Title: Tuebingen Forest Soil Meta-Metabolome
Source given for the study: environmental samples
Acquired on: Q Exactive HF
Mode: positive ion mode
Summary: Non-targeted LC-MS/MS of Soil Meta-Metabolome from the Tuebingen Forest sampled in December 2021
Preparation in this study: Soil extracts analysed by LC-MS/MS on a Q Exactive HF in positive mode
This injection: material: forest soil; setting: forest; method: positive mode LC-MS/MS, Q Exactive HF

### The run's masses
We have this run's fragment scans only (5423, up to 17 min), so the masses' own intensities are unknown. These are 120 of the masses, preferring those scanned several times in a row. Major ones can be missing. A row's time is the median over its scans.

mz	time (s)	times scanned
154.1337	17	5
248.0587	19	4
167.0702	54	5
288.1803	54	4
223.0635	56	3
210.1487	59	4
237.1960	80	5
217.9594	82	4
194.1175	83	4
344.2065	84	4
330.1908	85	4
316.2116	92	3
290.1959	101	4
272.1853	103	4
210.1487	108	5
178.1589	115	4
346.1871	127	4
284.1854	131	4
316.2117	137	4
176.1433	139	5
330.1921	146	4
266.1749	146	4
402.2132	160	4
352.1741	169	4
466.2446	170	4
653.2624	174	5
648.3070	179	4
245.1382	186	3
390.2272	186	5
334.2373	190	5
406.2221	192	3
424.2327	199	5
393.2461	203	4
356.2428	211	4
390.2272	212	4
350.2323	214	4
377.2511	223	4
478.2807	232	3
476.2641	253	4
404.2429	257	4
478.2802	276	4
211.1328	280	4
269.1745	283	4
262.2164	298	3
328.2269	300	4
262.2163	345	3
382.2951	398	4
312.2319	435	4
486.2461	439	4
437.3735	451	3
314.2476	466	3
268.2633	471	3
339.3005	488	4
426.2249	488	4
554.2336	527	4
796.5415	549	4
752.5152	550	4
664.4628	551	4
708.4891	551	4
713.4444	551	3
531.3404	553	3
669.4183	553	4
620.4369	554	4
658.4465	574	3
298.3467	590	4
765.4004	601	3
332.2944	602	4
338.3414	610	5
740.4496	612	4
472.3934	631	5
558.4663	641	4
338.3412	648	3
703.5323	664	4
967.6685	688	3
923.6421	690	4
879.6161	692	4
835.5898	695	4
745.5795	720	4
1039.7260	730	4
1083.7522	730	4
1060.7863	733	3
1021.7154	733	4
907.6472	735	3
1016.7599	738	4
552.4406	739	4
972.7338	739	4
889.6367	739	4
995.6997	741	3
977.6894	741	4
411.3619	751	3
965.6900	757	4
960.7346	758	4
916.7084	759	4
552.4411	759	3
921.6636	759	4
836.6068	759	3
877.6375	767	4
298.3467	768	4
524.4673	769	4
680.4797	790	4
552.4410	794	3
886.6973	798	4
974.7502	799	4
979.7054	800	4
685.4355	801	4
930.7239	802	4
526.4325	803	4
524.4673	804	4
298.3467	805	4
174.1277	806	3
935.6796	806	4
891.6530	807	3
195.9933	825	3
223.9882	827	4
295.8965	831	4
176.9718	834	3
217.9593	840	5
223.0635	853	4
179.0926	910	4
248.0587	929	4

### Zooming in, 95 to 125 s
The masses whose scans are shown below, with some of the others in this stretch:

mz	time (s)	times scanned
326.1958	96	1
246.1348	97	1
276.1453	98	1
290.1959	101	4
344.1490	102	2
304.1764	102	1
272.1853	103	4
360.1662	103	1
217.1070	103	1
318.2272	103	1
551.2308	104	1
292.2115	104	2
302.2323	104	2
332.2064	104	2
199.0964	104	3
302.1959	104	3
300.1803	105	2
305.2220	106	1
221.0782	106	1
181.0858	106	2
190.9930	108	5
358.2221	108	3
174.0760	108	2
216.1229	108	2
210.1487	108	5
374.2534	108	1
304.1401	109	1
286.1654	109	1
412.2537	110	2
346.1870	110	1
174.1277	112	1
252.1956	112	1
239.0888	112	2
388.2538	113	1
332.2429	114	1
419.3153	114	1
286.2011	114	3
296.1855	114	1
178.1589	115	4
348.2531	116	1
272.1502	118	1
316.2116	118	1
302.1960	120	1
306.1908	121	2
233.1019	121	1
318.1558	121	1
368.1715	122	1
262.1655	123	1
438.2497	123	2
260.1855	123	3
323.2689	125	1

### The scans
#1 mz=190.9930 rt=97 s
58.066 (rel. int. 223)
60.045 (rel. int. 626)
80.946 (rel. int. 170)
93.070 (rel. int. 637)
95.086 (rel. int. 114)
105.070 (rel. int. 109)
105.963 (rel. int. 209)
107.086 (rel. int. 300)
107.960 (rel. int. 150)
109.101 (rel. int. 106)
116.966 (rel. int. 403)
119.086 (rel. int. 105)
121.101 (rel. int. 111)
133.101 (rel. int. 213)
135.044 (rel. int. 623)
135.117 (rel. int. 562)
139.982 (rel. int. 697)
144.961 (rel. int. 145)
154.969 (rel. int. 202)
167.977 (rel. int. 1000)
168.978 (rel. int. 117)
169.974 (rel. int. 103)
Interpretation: Reads as inorganic or metal-containing ion. This scan alone may not settle the call. Confidence 0.78.

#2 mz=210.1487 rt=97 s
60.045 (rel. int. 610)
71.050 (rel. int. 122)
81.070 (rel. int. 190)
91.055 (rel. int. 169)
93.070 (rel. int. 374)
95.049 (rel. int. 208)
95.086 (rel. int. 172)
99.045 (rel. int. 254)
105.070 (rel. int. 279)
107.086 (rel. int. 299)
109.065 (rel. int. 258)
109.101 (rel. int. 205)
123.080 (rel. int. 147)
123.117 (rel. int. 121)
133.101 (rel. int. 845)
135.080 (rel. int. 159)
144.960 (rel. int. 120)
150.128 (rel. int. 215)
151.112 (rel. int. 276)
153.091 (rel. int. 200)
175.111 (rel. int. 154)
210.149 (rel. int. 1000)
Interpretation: The ion is C12H20NO2+. Confidence 1.00.
Peak formulas, by exact mass: 60.045 = C2H6NO+ | 71.050 = C4H7O+ | 81.070 = C6H9+ | 91.055 = C7H7+ | 93.070 = C7H9+ | 95.049 = C6H7O+ | 95.086 = C7H11+ | 99.045 = C5H7O2+ | 105.070 = C8H9+ | 107.086 = C8H11+ | 109.065 = C7H9O+ | 109.101 = C8H13+ | 123.080 = C8H11O+ (C4H9NO lost) | 135.080 = C9H11O+ (C3H9NO lost) | 150.128 = C10H16N+ (C2H4O2 lost) | 151.112 = C10H15O+ (C2H5NO lost) | 153.091 = C9H13O2+ (C3H7N lost) | 175.111 = C12H15O+ (H2O + NH3 lost) | 210.149 = C12H20NO2+ (precursor)

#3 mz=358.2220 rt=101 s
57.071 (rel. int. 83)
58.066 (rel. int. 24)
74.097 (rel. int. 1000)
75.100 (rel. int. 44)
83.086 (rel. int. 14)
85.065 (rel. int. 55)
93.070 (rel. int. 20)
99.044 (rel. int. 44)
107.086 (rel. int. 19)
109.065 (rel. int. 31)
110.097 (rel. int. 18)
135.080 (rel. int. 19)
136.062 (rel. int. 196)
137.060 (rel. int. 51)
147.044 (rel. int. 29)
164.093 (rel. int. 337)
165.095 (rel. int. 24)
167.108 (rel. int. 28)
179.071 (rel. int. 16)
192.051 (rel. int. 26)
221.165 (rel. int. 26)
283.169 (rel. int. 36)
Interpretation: Best ion formula, uncertain: C18H32NO6+. Confidence 0.61.
Peak formulas, by exact mass: 57.071 = C4H9+ | 85.065 = C5H9O+ | 99.044 = C5H7O2+ | 137.060 = C8H9O2+

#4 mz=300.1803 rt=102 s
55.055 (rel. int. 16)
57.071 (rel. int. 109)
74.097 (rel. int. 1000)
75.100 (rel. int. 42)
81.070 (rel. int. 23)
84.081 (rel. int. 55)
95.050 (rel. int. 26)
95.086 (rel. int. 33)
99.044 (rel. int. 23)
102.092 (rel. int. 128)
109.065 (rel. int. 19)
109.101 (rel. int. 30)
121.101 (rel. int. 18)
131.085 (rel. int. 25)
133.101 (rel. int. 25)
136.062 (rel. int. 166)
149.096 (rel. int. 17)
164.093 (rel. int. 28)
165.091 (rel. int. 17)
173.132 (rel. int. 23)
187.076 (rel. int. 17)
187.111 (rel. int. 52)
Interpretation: The ion is C15H26NO5+. Confidence 0.99.
Peak formulas, by exact mass: 57.071 = C4H9+ | 187.111 = C13H15O+

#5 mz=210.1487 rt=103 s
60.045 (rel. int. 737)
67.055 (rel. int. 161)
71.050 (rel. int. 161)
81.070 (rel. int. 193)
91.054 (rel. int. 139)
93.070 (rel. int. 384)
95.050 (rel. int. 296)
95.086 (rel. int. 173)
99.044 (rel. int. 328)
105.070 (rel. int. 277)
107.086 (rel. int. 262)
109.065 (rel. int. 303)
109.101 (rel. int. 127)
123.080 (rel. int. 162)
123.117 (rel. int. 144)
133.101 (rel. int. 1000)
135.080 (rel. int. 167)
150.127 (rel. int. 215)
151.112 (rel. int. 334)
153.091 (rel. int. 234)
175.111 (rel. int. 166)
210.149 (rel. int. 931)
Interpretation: The ion is C12H20NO2+. Confidence 1.00.
Peak formulas, by exact mass: 60.045 = C2H6NO+ | 67.055 = C5H7+ | 71.050 = C4H7O+ | 81.070 = C6H9+ | 91.054 = C7H7+ | 93.070 = C7H9+ | 95.050 = C6H7O+ | 95.086 = C7H11+ | 99.044 = C5H7O2+ | 105.070 = C8H9+ | 107.086 = C8H11+ | 109.065 = C7H9O+ | 109.101 = C8H13+ | 123.080 = C8H11O+ (C4H9NO lost) | 135.080 = C9H11O+ (C3H9NO lost) | 150.127 = C10H16N+ (C2H4O2 lost) | 151.112 = C10H15O+ (C2H5NO lost) | 153.091 = C9H13O2+ (C3H7N lost) | 175.111 = C12H15O+ (H2O + NH3 lost) | 210.149 = C12H20NO2+ (precursor)

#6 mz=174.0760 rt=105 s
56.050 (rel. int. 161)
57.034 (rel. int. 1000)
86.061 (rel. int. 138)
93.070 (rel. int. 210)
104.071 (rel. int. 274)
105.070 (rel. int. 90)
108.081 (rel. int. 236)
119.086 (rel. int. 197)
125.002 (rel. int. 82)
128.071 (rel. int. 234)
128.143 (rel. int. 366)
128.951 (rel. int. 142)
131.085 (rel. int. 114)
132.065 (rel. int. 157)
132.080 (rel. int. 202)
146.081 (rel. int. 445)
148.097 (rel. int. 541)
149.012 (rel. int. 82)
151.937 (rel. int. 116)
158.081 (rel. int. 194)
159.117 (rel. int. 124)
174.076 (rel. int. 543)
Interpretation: The ion is C7H12NO4+.

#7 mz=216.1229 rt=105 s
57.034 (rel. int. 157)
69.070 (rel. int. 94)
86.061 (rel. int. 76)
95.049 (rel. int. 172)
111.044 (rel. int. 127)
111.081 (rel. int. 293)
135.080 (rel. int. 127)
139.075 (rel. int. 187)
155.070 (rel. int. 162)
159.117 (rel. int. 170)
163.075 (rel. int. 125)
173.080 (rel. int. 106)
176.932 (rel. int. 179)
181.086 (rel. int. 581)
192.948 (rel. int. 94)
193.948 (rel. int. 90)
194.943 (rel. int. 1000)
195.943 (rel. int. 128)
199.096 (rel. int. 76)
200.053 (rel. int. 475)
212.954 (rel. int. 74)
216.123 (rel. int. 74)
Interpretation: Ion C10H18NO4+, likely [M+NH4]+ of C10H14O4; structure open. Confidence 0.87.
Peak formulas, by exact mass: 57.034 = C3H5O+ | 69.070 = C5H9+ | 95.049 = C6H7O+ | 111.044 = C6H7O2+ | 111.081 = C7H11O+ | 135.080 = C9H11O+ | 139.075 = C8H11O2+ (C2H7NO2 lost) | 155.070 = C8H11O3+ (C2H7NO lost) | 163.075 = C10H11O2+ (2 H2O + NH3 lost) | 173.080 = C8H13O4+ (C2H5N lost) | 181.086 = C10H13O3+ (H2O + NH3 lost) | 199.096 = C10H15O4+ (NH3 lost) | 216.123 = C10H18NO4+ (precursor)

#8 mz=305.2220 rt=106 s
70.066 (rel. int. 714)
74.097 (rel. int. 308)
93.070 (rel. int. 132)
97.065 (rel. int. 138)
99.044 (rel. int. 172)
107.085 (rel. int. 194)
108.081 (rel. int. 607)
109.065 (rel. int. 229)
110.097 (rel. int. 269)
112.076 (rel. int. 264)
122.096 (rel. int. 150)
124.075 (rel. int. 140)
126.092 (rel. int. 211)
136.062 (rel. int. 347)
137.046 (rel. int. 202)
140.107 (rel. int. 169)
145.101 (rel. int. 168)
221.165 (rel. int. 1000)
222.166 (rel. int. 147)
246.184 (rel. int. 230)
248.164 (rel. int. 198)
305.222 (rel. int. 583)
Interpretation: Best ion formula, uncertain: C18H29N2O2+. Confidence 0.77.
Peak formulas, by exact mass: 70.066 = C4H8N+ | 74.097 = C4H12N+ | 93.070 = C7H9+ | 97.065 = C6H9O+ | 99.044 = C5H7O2+ | 107.085 = C8H11+ | 108.081 = C7H10N+ | 109.065 = C7H9O+ | 110.097 = C7H12N+ | 112.076 = C6H10NO+ | 122.096 = C8H12N+ | 124.075 = C7H10NO+ | 126.092 = C7H12NO+ | 140.107 = C8H14NO+ | 221.165 = C13H21N2O+ (C5H8O lost) | 305.222 = C18H29N2O2+ (precursor)

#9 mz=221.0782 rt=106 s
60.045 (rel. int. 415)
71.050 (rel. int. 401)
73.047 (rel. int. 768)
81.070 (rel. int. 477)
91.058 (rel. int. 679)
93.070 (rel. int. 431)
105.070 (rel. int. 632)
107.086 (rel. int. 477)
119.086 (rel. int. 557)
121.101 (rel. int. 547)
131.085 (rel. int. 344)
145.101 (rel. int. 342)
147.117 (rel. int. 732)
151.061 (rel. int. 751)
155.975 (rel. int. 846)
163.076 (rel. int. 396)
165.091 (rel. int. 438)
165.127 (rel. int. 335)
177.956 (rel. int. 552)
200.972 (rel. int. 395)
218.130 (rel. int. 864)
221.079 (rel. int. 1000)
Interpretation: Comes out with scan 7, and together they fit one molecule, C10H14O4, as [M+NH4]+ there and [M+Na]+ here. That would make the ion C10H14NaO4+.

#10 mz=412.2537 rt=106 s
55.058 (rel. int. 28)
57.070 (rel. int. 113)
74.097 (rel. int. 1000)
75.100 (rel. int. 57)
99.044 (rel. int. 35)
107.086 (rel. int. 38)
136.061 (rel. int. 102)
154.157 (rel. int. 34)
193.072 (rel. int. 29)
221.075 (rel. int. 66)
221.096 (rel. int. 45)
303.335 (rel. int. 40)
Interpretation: Best ion formula, uncertain: C18H38NO9+. Another ion of the same compound would help confirm this. Confidence 0.83.
Peak formulas, by exact mass: 57.070 = C4H9+ | 74.097 = C4H12N+ | 221.096 = C16H13O+

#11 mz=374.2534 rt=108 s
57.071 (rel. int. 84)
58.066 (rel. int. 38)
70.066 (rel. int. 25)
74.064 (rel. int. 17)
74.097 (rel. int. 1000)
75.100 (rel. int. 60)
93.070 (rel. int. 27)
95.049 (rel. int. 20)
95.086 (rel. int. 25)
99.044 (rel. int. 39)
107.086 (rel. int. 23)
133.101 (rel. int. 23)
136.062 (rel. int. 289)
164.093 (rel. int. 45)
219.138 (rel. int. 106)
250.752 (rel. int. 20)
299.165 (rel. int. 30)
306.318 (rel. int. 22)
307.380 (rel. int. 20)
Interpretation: Candidate ion formulas, none certain: C19H36NO6+ 0.54. Under C19H36NO6+: fragment formulas: 74.097 C4H12N+, 57.071 C4H9+.

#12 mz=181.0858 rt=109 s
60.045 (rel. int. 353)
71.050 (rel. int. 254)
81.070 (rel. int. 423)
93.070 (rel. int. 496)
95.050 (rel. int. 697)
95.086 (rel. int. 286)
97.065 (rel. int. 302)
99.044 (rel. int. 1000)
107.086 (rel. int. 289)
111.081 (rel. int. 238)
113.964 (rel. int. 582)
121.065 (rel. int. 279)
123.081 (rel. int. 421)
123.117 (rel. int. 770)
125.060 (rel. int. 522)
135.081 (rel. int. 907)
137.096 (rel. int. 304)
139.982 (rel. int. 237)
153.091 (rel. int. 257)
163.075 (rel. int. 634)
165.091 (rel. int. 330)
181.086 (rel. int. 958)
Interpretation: The ion is C10H13O3+. Confidence 1.00.
Peak formulas, by exact mass: 71.050 = C4H7O+ | 81.070 = C6H9+ | 93.070 = C7H9+ (C3H4O3 lost) | 95.050 = C6H7O+ (C4H6O2 lost) | 95.086 = C7H11+ (C3H2O3 lost) | 97.065 = C6H9O+ (C4H4O2 lost) | 99.044 = C5H7O2+ (C5H6O lost) | 107.086 = C8H11+ (C2H2O3 lost) | 111.081 = C7H11O+ (C3H2O2 lost) | 121.065 = C8H9O+ (C2H4O2 lost) | 123.081 = C8H11O+ (C2H2O2 lost) | 125.060 = C7H9O2+ (C3H4O lost) | 135.081 = C9H11O+ (CH2O2 lost) | 137.096 = C9H13O+ (CO2 lost) | 153.091 = C9H13O2+ (CO lost) | 163.075 = C10H11O2+ (H2O lost) | 181.086 = C10H13O3+ (precursor)

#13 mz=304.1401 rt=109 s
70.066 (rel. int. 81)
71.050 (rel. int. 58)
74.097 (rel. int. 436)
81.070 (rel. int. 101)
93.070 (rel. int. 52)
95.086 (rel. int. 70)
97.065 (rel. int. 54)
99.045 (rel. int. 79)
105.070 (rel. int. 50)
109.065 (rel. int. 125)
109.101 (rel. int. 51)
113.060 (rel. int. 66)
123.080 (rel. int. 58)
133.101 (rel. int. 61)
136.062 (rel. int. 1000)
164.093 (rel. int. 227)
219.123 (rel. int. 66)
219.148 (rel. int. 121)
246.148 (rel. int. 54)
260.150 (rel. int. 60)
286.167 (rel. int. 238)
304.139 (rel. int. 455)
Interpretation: Ion C14H18N5O3+, likely [M+H]+ of C14H17N5O3; structure open. Confidence 0.80.
Peak formulas, by exact mass: 70.066 = C4H8N+ | 71.050 = C4H7O+ | 74.097 = C4H12N+ | 81.070 = C6H9+ | 93.070 = C7H9+ | 95.086 = C7H11+ | 97.065 = C6H9O+ | 99.045 = C5H7O2+ | 105.070 = C8H9+ | 109.065 = C7H9O+ | 109.101 = C8H13+ | 113.060 = C6H9O2+ | 123.080 = C8H11O+ | 164.093 = C7H10N5+ | 219.148 = C11H17N5+• | 260.150 = C13H18N5O+ (CO2 lost) | 304.139 = C14H18N5O3+ (precursor)
Structure candidates for C14H17N5O3 [M+H]+, most likely first: 15% 2-(6-aminopurin-9-yl)-5-pent-4-ynyloxolane-3,4-diol, C#CCCCC1OC(n2cnc3c(N)ncnc32)C(O)C1O | 85% not listed

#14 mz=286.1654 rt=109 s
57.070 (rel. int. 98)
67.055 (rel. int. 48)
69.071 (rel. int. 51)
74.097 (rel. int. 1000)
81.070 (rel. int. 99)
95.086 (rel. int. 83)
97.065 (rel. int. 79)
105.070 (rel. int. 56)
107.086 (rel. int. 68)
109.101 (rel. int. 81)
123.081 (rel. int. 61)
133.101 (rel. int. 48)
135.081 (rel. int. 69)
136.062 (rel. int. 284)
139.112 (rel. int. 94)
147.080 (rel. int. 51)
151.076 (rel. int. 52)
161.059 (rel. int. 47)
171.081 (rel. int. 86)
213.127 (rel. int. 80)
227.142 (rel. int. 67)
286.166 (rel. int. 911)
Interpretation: Low-mass fragments fit 139.112 C9H15O+, 135.081 C9H11O+, 123.081 C8H11O+, 109.101 C8H13+, 107.086 C8H11+, 105.070 C8H9+, 97.065 C6H9O+, 95.086 C7H11+, 81.070 C6H9+.

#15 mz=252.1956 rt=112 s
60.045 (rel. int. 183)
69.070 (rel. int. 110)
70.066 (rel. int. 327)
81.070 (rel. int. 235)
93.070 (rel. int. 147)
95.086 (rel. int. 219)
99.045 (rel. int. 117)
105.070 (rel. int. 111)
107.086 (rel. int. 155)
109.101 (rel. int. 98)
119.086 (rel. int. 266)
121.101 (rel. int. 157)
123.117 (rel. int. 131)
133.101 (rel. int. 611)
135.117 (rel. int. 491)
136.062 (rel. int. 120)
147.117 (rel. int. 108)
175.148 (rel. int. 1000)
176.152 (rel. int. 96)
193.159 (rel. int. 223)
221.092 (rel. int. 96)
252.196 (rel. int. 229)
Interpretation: The ion is C15H26NO2+. Confidence 0.97.
Peak formulas, by exact mass: 60.045 = C2H6NO+ | 69.070 = C5H9+ | 70.066 = C4H8N+ | 81.070 = C6H9+ | 93.070 = C7H9+ | 95.086 = C7H11+ | 99.045 = C5H7O2+ | 105.070 = C8H9+ | 107.086 = C8H11+ | 109.101 = C8H13+ | 119.086 = C9H11+ | 175.148 = C13H19+ (C2H7NO2 lost) | 193.159 = C13H21O+ (C2H5NO lost) | 252.196 = C15H26NO2+ (precursor)

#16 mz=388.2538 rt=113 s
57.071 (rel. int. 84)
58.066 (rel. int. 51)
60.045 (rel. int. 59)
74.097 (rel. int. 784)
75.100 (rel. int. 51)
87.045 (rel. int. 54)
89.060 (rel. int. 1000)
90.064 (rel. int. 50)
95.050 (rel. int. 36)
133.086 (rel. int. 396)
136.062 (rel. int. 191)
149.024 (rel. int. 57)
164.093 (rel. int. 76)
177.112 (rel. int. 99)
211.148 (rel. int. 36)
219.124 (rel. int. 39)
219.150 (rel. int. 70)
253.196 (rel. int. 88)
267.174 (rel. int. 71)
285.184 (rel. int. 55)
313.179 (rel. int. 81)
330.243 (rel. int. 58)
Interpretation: The ion is C16H38NO9+. Confidence 0.91.
Peak formulas, by exact mass: 57.071 = C4H9+ | 87.045 = C4H7O2+ | 89.060 = C4H9O2+ | 149.024 = C8H5O3+ | 177.112 = C8H17O4+

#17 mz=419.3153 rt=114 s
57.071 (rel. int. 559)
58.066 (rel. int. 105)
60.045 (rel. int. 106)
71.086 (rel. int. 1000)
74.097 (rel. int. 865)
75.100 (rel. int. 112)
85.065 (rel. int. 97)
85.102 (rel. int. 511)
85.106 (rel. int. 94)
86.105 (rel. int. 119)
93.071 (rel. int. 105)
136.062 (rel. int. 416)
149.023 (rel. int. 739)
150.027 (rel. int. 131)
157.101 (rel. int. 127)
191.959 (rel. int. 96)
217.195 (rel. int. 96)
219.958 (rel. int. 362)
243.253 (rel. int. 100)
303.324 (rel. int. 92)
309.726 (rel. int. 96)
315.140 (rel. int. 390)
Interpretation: Ion C26H43O4+, likely [M+H]+ of C26H42O4; structure open. Confidence 0.92.
Peak formulas, by exact mass: 57.071 = C4H9+ | 71.086 = C5H11+ | 85.065 = C5H9O+ | 85.102 = C6H13+ | 93.071 = C7H9+ | 149.023 = C8H5O3+ | 217.195 = C16H25+

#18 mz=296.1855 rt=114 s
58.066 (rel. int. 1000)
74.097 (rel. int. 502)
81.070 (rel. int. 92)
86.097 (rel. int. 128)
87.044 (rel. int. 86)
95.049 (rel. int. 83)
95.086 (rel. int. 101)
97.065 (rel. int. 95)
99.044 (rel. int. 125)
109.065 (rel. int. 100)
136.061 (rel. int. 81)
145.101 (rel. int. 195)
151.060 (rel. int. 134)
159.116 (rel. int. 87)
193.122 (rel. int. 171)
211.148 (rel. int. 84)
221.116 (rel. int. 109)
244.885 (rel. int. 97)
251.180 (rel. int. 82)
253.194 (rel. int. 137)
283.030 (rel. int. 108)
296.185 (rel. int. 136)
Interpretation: The ion is C16H26NO4+. Confidence 0.99.
Peak formulas, by exact mass: 81.070 = C6H9+ | 87.044 = C4H7O2+ | 95.049 = C6H7O+ | 95.086 = C7H11+ | 97.065 = C6H9O+ | 99.044 = C5H7O2+ | 109.065 = C7H9O+ | 296.185 = C16H26NO4+ (precursor)

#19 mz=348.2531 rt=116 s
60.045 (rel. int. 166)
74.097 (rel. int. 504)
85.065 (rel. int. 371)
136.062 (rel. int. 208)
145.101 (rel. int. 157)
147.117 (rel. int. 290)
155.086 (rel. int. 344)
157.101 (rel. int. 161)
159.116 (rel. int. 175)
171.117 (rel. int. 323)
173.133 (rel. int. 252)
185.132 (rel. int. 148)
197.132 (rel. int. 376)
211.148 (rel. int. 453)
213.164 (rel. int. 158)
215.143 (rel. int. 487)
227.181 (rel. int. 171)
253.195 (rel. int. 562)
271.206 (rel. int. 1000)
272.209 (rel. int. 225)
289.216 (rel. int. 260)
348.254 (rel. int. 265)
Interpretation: The ion is C21H34NO3+. Confidence 1.00.
Peak formulas, by exact mass: 60.045 = C2H6NO+ | 74.097 = C4H12N+ | 85.065 = C5H9O+ | 155.086 = C12H11+ | 185.132 = C14H17+ | 213.164 = C16H21+ | 215.143 = C15H19O+ | 253.195 = C19H25+ | 271.206 = C19H27O+ (C2H7NO2 lost) | 289.216 = C19H29O2+ (C2H5NO lost) | 348.254 = C21H34NO3+ (precursor)

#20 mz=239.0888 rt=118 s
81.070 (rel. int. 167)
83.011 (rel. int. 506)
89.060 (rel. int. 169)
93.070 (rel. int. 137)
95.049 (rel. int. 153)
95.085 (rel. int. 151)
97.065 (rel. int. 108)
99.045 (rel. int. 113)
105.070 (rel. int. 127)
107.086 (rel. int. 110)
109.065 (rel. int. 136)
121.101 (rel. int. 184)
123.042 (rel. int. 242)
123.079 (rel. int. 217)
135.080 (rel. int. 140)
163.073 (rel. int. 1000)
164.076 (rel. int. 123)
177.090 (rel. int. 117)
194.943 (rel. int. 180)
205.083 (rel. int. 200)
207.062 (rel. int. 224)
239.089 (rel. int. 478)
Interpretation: The ion is C10H16NaO5+. Another ion of the same compound would help confirm this. Confidence 0.93.
Peak formulas, by exact mass: 81.070 = C6H9+ | 83.011 = C2H4NaO2+ | 89.060 = C4H9O2+ | 93.070 = C7H9+ | 95.049 = C6H7O+ | 95.085 = C7H11+ | 97.065 = C6H9O+ | 99.045 = C5H7O2+ | 105.070 = C8H9+ | 107.086 = C8H11+ | 109.065 = C7H9O+ | 123.042 = C5H8NaO2+ | 135.080 = C9H11O+ | 163.073 = C8H12NaO2+ (C2H4O3 lost) | 239.089 = C10H16NaO5+ (precursor)

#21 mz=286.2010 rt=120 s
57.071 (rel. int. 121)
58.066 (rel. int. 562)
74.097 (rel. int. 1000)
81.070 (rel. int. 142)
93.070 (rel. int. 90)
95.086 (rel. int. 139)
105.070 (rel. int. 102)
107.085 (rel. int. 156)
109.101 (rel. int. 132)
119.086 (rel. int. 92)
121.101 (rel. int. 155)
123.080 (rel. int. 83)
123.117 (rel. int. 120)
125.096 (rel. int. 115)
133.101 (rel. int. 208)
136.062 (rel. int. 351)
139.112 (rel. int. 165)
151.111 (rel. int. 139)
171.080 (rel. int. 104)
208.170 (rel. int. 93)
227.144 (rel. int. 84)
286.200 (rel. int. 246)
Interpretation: The ion is C15H28NO4+. Confidence 0.99.
Peak formulas, by exact mass: 57.071 = C4H9+ | 58.066 = C3H8N+ | 74.097 = C4H12N+ | 81.070 = C6H9+ | 93.070 = C7H9+ | 95.086 = C7H11+ | 105.070 = C8H9+ | 107.085 = C8H11+ | 109.101 = C8H13+ | 119.086 = C9H11+ | 123.080 = C8H11O+ | 125.096 = C8H13O+ | 139.112 = C9H15O+ | 151.111 = C10H15O+ | 208.170 = C13H22NO+ (C2H6O3 lost) | 286.200 = C15H28NO4+ (precursor)

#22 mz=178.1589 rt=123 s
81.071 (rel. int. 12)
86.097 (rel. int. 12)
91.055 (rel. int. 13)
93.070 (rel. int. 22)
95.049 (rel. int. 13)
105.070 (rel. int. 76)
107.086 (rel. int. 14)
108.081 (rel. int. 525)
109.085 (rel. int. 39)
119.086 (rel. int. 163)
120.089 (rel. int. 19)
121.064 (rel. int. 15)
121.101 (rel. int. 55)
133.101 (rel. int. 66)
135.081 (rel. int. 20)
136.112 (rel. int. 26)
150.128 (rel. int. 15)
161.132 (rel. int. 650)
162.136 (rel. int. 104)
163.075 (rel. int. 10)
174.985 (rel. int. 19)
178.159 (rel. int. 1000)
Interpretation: The ion is C12H20N+. Confidence 0.99.
Peak formulas, by exact mass: 105.070 = C8H9+ (C4H11N lost) | 108.081 = C7H10N+ (C5H10 lost) | 119.086 = C9H11+ (C3H9N lost) | 136.112 = C9H14N+ (C3H6 lost) | 161.132 = C12H17+ (NH3 lost) | 178.159 = C12H20N+ (precursor)
Structure candidates for C12H19N [M+H]+, most likely first: 23% CC1(C)C2CC=C(C3(N)CC3)C1C2 | 77% not listed

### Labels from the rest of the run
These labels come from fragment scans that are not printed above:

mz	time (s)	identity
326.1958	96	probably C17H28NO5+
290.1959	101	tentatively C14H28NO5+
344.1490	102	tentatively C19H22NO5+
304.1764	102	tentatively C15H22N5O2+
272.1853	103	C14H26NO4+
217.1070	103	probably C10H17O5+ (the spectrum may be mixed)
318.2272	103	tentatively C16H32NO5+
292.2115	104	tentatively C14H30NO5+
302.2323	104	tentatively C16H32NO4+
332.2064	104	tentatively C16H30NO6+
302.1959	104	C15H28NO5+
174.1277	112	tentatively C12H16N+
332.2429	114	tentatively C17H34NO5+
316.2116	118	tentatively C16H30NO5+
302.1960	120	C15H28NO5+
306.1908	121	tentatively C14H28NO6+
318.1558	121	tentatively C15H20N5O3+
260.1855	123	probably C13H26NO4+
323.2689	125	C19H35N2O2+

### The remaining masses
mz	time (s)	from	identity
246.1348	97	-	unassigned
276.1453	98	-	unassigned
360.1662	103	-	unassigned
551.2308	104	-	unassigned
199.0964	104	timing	probably [M+H]+ of the molecule that gives 216.1229 (C10H14O4)
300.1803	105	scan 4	C15H26NO5+
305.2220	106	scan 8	tentatively C18H29N2O2+
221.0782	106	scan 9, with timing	probably [M+Na]+ of the molecule that gives 216.1229 (C10H14O4)
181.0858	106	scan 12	C10H13O3+
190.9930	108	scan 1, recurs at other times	probably an inorganic or metal-containing ion (perhaps background, or a peak's tail)
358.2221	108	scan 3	tentatively C18H32NO6+
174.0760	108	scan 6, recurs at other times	probably C7H12NO4+ (perhaps background, or a peak's tail)
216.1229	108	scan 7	probably C10H14O4 [M+NH4]+
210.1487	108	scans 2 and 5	C12H20NO2+
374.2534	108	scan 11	unassigned
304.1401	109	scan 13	probably C14H17N5O3 [M+H]+
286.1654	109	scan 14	unassigned
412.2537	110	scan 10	tentatively C18H38NO9+
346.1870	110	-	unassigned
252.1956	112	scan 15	C15H26NO2+
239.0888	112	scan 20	probably C10H16NaO5+
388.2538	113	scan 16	C16H38NO9+
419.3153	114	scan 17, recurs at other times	probably C26H42O4 [M+H]+ (perhaps background, or a peak's tail)
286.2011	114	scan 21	C15H28NO4+
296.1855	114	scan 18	C16H26NO4+
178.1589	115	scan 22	C12H20N+
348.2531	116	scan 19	C21H34NO3+
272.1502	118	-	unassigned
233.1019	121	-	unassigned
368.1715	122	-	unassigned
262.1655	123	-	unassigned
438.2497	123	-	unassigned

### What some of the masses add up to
- At 108 s, 3 masses probably come from one molecule, C10H14O4: 216.1229 [M+NH4]+, 199.0964 [M+H]+ and 221.0782 [M+Na]+.